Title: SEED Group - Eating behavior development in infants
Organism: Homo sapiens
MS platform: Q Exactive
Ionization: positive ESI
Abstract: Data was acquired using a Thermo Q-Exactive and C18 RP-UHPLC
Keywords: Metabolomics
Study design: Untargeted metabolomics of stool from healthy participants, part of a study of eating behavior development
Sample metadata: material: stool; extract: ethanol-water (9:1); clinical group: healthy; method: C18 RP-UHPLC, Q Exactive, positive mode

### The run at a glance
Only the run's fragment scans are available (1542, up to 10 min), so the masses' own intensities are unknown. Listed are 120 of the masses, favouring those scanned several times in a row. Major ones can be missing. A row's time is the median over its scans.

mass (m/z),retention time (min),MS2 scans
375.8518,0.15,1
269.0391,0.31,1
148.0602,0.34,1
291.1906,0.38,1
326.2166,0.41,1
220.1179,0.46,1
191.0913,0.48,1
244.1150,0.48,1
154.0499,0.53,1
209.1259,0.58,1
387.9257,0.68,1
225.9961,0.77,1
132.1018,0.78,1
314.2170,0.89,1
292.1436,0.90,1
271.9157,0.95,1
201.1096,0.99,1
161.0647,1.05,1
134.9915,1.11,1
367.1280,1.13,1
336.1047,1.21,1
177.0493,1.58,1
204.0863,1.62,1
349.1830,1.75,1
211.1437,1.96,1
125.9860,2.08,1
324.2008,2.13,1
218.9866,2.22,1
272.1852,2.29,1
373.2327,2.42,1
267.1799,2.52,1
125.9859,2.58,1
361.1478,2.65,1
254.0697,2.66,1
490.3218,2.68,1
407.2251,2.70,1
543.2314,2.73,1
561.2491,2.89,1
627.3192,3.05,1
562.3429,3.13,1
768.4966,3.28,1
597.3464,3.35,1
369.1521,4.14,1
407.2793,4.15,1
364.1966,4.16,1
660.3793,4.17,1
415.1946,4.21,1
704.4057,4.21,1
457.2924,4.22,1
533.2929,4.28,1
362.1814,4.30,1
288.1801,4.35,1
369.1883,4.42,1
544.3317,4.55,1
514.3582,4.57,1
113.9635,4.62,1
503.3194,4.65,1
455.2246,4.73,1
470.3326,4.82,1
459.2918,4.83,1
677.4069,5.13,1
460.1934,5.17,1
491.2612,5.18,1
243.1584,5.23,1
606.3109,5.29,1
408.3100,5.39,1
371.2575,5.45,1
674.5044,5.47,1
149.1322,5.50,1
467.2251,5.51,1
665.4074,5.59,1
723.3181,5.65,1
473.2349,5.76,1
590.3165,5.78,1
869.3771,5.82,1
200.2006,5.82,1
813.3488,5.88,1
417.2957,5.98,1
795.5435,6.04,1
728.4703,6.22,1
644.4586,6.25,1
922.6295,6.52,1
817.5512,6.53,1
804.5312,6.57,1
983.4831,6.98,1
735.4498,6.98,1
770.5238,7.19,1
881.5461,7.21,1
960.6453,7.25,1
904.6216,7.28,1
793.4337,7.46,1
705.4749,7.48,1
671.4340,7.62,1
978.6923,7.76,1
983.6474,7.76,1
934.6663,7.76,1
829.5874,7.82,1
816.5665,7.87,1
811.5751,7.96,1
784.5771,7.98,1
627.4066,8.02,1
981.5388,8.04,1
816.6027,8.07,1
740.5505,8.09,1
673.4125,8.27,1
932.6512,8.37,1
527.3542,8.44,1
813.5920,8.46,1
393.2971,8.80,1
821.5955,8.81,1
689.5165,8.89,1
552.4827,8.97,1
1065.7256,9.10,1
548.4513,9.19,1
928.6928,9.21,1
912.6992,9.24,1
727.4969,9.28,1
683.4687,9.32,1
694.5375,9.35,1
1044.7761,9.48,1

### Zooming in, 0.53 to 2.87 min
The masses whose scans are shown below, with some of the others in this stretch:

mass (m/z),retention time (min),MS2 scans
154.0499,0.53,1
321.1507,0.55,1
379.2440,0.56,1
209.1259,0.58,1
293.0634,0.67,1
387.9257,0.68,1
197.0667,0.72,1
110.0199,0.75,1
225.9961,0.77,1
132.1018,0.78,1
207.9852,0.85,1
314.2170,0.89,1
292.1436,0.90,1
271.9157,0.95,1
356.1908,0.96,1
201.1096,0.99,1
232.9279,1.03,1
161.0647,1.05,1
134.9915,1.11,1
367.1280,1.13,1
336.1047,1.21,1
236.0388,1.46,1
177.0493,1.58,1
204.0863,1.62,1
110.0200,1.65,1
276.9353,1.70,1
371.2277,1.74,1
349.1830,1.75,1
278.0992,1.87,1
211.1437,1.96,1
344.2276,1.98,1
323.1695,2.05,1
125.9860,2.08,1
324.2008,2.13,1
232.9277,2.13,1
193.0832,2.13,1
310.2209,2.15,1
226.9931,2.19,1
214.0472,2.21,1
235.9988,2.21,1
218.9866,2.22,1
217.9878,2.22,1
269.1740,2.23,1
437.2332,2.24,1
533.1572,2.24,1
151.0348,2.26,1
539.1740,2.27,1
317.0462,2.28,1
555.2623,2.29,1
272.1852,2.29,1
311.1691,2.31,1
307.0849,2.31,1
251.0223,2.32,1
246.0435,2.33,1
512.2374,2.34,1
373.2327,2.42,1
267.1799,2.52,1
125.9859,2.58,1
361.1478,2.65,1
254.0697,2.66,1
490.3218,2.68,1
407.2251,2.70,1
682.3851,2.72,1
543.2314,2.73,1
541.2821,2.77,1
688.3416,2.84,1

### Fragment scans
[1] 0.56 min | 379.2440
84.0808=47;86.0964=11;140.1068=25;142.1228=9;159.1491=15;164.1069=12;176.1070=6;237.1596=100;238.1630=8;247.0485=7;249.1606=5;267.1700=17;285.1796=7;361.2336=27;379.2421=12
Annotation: Losses from the precursor: H2O to 361.2336. Candidate ion formulas, none certain: C17H35N2O7+ 0.51; C18H31N6O3+ 0.40. The first would be C17H34N2O7 as [M+H]+. Under C17H35N2O7+: assigned ions: 361.2336 C17H33N2O6+, 140.1068 C8H14NO+, 84.0808 C5H10N+.

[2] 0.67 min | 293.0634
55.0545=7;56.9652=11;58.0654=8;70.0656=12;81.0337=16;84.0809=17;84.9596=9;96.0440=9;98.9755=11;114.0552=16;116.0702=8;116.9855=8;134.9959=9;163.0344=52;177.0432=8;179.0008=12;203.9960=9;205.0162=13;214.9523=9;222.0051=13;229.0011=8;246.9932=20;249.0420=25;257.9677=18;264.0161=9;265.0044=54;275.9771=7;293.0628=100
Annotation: Low-mass fragments fit 116.0702 C5H10NO2+, 114.0552 C5H8NO2+, 84.0809 C5H10N+, 81.0337 C5H5O+, 70.0656 C4H8N+.

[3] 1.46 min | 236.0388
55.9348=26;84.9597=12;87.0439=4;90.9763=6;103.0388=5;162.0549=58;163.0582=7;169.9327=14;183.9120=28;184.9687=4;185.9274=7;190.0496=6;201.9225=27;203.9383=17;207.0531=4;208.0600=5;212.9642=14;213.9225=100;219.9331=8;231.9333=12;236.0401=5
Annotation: Reads as inorganic or metal-containing ion. (p = 0.65)

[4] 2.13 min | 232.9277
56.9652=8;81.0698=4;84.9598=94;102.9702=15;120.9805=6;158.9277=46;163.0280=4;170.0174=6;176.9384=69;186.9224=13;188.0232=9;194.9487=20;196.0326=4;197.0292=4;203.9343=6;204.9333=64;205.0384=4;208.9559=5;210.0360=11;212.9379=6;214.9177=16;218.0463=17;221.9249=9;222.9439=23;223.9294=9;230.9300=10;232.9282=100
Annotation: Reads as inorganic or metal-containing ion. (p = 0.80)

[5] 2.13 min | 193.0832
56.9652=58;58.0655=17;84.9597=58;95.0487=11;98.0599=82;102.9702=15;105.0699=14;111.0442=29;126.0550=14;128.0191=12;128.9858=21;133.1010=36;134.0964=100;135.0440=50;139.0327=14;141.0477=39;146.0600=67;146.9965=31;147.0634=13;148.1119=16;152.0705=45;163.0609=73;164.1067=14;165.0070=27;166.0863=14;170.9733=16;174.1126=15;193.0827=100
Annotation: Best ion formula, uncertain: C9H14NaO3+. This ion alone may not settle the call. Some main peaks are unassigned, so the spectrum may be mixed.

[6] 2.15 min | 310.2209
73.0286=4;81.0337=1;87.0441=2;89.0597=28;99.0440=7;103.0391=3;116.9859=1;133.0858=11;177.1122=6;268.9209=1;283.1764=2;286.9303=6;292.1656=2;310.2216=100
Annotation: Best ion formula, uncertain: C14H32NO6+. A better scan would help confirm this. (p = 0.58)

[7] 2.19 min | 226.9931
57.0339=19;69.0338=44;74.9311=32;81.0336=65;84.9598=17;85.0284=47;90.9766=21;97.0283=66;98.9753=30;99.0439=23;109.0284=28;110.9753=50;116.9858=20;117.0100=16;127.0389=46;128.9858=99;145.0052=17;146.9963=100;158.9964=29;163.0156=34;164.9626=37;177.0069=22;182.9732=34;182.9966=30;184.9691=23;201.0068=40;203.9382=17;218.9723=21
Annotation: Not annotated.

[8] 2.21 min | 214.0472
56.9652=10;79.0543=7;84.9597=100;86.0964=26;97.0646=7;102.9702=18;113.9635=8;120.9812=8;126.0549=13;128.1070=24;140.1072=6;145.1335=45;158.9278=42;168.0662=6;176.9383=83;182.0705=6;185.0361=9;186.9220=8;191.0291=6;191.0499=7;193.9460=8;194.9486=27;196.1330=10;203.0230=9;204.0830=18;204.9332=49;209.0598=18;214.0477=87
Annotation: Best ion formula, uncertain: C10H9NNaO3+. This ion alone may not settle the call. Some main peaks are unassigned, so the spectrum may be mixed.

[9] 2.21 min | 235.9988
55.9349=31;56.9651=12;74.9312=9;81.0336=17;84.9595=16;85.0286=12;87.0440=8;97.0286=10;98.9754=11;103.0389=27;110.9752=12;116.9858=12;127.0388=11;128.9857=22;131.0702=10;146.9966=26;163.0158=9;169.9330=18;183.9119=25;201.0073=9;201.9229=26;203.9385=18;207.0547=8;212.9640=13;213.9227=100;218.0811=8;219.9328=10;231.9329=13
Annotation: Reads as inorganic or metal-containing ion. (p = 0.80)

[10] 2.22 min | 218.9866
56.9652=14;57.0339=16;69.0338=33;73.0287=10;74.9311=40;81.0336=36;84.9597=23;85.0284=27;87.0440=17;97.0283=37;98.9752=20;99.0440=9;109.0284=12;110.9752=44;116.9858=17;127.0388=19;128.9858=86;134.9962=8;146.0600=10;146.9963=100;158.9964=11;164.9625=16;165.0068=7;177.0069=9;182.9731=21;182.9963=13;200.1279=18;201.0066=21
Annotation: Unassigned.

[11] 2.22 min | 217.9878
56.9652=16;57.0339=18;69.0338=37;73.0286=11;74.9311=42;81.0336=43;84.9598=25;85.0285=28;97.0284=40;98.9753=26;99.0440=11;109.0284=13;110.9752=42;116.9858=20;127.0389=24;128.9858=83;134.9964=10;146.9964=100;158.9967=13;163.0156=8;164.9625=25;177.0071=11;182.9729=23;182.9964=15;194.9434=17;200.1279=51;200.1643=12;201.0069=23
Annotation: Unassigned.

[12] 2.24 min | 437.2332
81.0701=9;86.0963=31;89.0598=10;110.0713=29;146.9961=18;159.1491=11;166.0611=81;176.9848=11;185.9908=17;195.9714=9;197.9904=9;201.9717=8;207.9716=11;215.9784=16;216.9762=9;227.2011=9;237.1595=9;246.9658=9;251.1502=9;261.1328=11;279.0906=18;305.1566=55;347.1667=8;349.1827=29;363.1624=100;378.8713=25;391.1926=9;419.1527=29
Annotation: Low-mass fragments fit 159.1491 C8H19N2O+, 110.0713 C5H8N3+, 89.0598 C4H9O2+, 86.0963 C5H12N+, 81.0701 C6H9+.

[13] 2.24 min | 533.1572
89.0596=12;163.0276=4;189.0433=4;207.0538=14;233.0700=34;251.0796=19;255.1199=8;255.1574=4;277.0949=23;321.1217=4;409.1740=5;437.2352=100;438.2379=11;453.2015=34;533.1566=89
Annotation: Losses from the precursor: SO3 to 453.2015. Low-mass fragments fit 89.0596 C4H9O2+.

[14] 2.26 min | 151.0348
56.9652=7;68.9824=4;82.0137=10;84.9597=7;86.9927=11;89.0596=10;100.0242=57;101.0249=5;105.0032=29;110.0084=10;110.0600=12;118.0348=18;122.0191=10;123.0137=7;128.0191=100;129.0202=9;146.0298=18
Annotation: Reads as magnesium adduct ion (MgC5H7N2O2+). A better scan would help confirm this. (p = 0.75)

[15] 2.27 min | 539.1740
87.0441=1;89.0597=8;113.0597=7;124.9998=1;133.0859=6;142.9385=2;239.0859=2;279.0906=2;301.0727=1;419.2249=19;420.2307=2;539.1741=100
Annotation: Low-mass fragments fit 113.0597 C6H9O2+, 89.0597 C4H9O2+.

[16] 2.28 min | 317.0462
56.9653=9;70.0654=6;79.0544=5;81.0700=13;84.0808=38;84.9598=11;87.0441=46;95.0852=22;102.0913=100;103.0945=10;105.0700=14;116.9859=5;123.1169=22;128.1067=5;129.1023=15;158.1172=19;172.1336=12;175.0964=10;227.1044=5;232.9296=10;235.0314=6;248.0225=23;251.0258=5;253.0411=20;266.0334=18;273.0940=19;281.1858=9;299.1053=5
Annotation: Low-mass fragments fit 105.0700 C8H9+, 102.0913 C5H12NO+, 95.0852 C7H11+, 87.0441 C4H7O2+, 84.0808 C5H10N+.

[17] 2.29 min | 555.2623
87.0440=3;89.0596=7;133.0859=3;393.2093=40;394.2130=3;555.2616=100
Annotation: Losses from the precursor: C6H10O5 to 393.2093. Assigned product ions: 393.2093 C16H34NaO9+, 89.0596 C4H9O2+, 87.0440 C4H7O2+. C22H44NaO14+; most likely C22H44O14 as [M+Na]+. No structure assigned. (p = 0.75).
Candidates for C22H44O14 [M+Na]+, with the chance of each:
OCCOCCOCCOCCOCCOCCOCCOCCOC1OC(CO)C(O)C(O)C1O (in silico) 18%
something else 82%

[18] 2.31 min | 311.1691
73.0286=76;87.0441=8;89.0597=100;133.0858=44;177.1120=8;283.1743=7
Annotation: Fragment formulas: 177.1120 C8H17O4+, 89.0597 C4H9O2+, 73.0286 C3H5O2+. [M+H]+ of C13H26O8, probably O=COCCOCCOCCOCCOCCOCCO. (p = 0.71).
Candidates for C13H26O8 [M+H]+, with the chance of each:
O=COCCOCCOCCOCCOCCOCCO 71%
O=C(O)CCOCCOCCOCCOCCOCCO 3%
something else 26%

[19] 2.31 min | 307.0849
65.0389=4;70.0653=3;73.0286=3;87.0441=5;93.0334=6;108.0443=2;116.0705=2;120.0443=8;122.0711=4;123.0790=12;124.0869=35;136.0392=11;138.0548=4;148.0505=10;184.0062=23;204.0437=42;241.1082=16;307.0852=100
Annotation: Fragments: 241.1082 C13H13N4O+, 204.0437 C6H10N3O3S+, 184.0062 C7H6NO3S+, 148.0505 C7H6N3O+, 136.0392 C7H6NO2+, 124.0869 C6H10N3+. [M+H]+ of C13H14N4O3S, probably Cc1cc(C)nc(NS(=O)(=O)c2ccc(NC=O)cc2)n1. (p = 0.73).
Candidates for C13H14N4O3S [M+H]+, with the chance of each:
Cc1cc(C)nc(NS(=O)(=O)c2ccc(NC=O)cc2)n1 73%
something else 27%

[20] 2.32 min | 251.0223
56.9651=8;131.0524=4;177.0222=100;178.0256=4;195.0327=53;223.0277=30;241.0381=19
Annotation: Reads as calcium adduct ion (CaC10H11O5+). (p = 0.95)

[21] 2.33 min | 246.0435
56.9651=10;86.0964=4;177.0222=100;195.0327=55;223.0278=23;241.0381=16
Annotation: Reads as calcium adduct ion (CaC11H12NO3+). (p = 0.63)

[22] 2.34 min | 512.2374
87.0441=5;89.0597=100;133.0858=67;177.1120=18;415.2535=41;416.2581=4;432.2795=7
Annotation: Peaks explained: 415.2535 C18H39O10+, 177.1120 C8H17O4+, 89.0597 C4H9O2+, 87.0441 C4H7O2+. [M+NH4]+ of C18H38O13S, probably O=S(=O)(O)OCCOCCOCCOCCOCCOCCOCCOCCOCCO. (p = 0.72). Likely class: Organic sulfuric acids and derivatives.
Candidates for C18H38O13S [M+NH4]+, with the chance of each:
O=S(=O)(O)OCCOCCOCCOCCOCCOCCOCCOCCOCCO 72%
something else 28%

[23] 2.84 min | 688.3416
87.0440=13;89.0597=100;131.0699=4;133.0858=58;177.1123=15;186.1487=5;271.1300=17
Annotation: Peaks explained: 186.1487 C10H20NO2+, 177.1123 C8H17O4+, 89.0597 C4H9O2+, 87.0440 C4H7O2+. Best ion formula, uncertain: C26H58NO17S+. (p = 0.61).
Candidates for C26H54O17S [M+NH4]+, with the chance of each:
O=S(=O)(O)OCCOCCOCCOCCOCCOCCOCCOCCOCCOCCOCCOCCOCCO 49%
something else 51%

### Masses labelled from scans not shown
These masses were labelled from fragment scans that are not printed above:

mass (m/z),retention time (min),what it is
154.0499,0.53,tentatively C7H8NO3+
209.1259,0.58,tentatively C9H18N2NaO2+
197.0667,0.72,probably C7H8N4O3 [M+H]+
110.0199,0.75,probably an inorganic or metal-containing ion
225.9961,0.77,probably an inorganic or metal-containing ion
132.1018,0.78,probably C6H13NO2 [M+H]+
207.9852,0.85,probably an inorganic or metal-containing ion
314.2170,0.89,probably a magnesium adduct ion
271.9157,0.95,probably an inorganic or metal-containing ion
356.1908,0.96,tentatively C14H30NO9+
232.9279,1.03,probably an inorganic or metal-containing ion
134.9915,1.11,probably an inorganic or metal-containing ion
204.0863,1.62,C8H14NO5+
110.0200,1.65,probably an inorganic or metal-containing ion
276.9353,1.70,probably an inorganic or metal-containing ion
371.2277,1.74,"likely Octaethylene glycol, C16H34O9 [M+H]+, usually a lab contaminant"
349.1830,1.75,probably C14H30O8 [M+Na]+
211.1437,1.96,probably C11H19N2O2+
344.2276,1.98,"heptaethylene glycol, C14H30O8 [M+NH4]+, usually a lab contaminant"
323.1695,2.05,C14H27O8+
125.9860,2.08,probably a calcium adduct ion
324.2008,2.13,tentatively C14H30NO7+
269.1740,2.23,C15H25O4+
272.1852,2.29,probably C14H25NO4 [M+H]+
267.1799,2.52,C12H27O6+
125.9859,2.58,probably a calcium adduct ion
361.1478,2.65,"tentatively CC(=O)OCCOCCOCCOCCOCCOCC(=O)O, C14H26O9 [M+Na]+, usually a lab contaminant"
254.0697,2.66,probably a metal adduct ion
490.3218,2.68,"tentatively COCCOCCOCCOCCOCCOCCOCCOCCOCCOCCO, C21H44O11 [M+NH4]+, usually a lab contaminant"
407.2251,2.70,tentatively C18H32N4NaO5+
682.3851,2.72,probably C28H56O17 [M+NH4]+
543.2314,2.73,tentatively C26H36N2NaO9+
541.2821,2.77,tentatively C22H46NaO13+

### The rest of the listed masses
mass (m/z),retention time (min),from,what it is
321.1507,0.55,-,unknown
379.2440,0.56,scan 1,unknown
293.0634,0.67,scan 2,unknown
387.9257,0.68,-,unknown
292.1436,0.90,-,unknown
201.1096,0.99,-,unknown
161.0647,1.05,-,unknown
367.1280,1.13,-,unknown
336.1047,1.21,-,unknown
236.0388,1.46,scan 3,probably an inorganic or metal-containing ion
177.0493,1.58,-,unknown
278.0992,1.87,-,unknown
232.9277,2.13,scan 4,probably an inorganic or metal-containing ion
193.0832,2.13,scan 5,tentatively C9H14NaO3+ (the spectrum may be mixed)
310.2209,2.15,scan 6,tentatively C14H32NO6+
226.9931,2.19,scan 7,unknown
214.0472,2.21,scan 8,tentatively C10H9NNaO3+ (the spectrum may be mixed)
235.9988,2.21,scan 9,probably an inorganic or metal-containing ion
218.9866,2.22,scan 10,unknown
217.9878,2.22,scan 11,unknown
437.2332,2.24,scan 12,unknown
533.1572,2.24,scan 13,unknown
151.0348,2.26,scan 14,probably a magnesium adduct ion
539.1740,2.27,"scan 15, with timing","probably [M+2Na-H]+ of the molecule that gives 512.2374 (likely O=S(=O)(O)OCCOCCOCCOCCOCCOCCOCCOCCOCCO), usually a lab contaminant"
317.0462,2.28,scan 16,unknown
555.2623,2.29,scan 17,probably C22H44O14 [M+Na]+
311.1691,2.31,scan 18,"likely O=COCCOCCOCCOCCOCCOCCO, C13H26O8 [M+H]+, usually a lab contaminant"
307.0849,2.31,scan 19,"likely Cc1cc(C)nc(NS(=O)(=O)c2ccc(NC=O)cc2)n1, C13H14N4O3S [M+H]+"
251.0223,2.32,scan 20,probably a calcium adduct ion
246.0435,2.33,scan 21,probably a calcium adduct ion
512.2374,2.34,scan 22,"likely O=S(=O)(O)OCCOCCOCCOCCOCCOCCOCCOCCOCCO, C18H38O13S [M+NH4]+, usually a lab contaminant"
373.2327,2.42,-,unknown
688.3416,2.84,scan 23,tentatively C26H58NO17S+

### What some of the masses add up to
- At 2.34 min, 2 masses probably come from one molecule, likely O=S(=O)(O)OCCOCCOCCOCCOCCOCCOCCOCCOCCO (C18H38O13S), usually a lab contaminant: 512.2374 [M+NH4]+ and 539.1740 [M+2Na-H]+.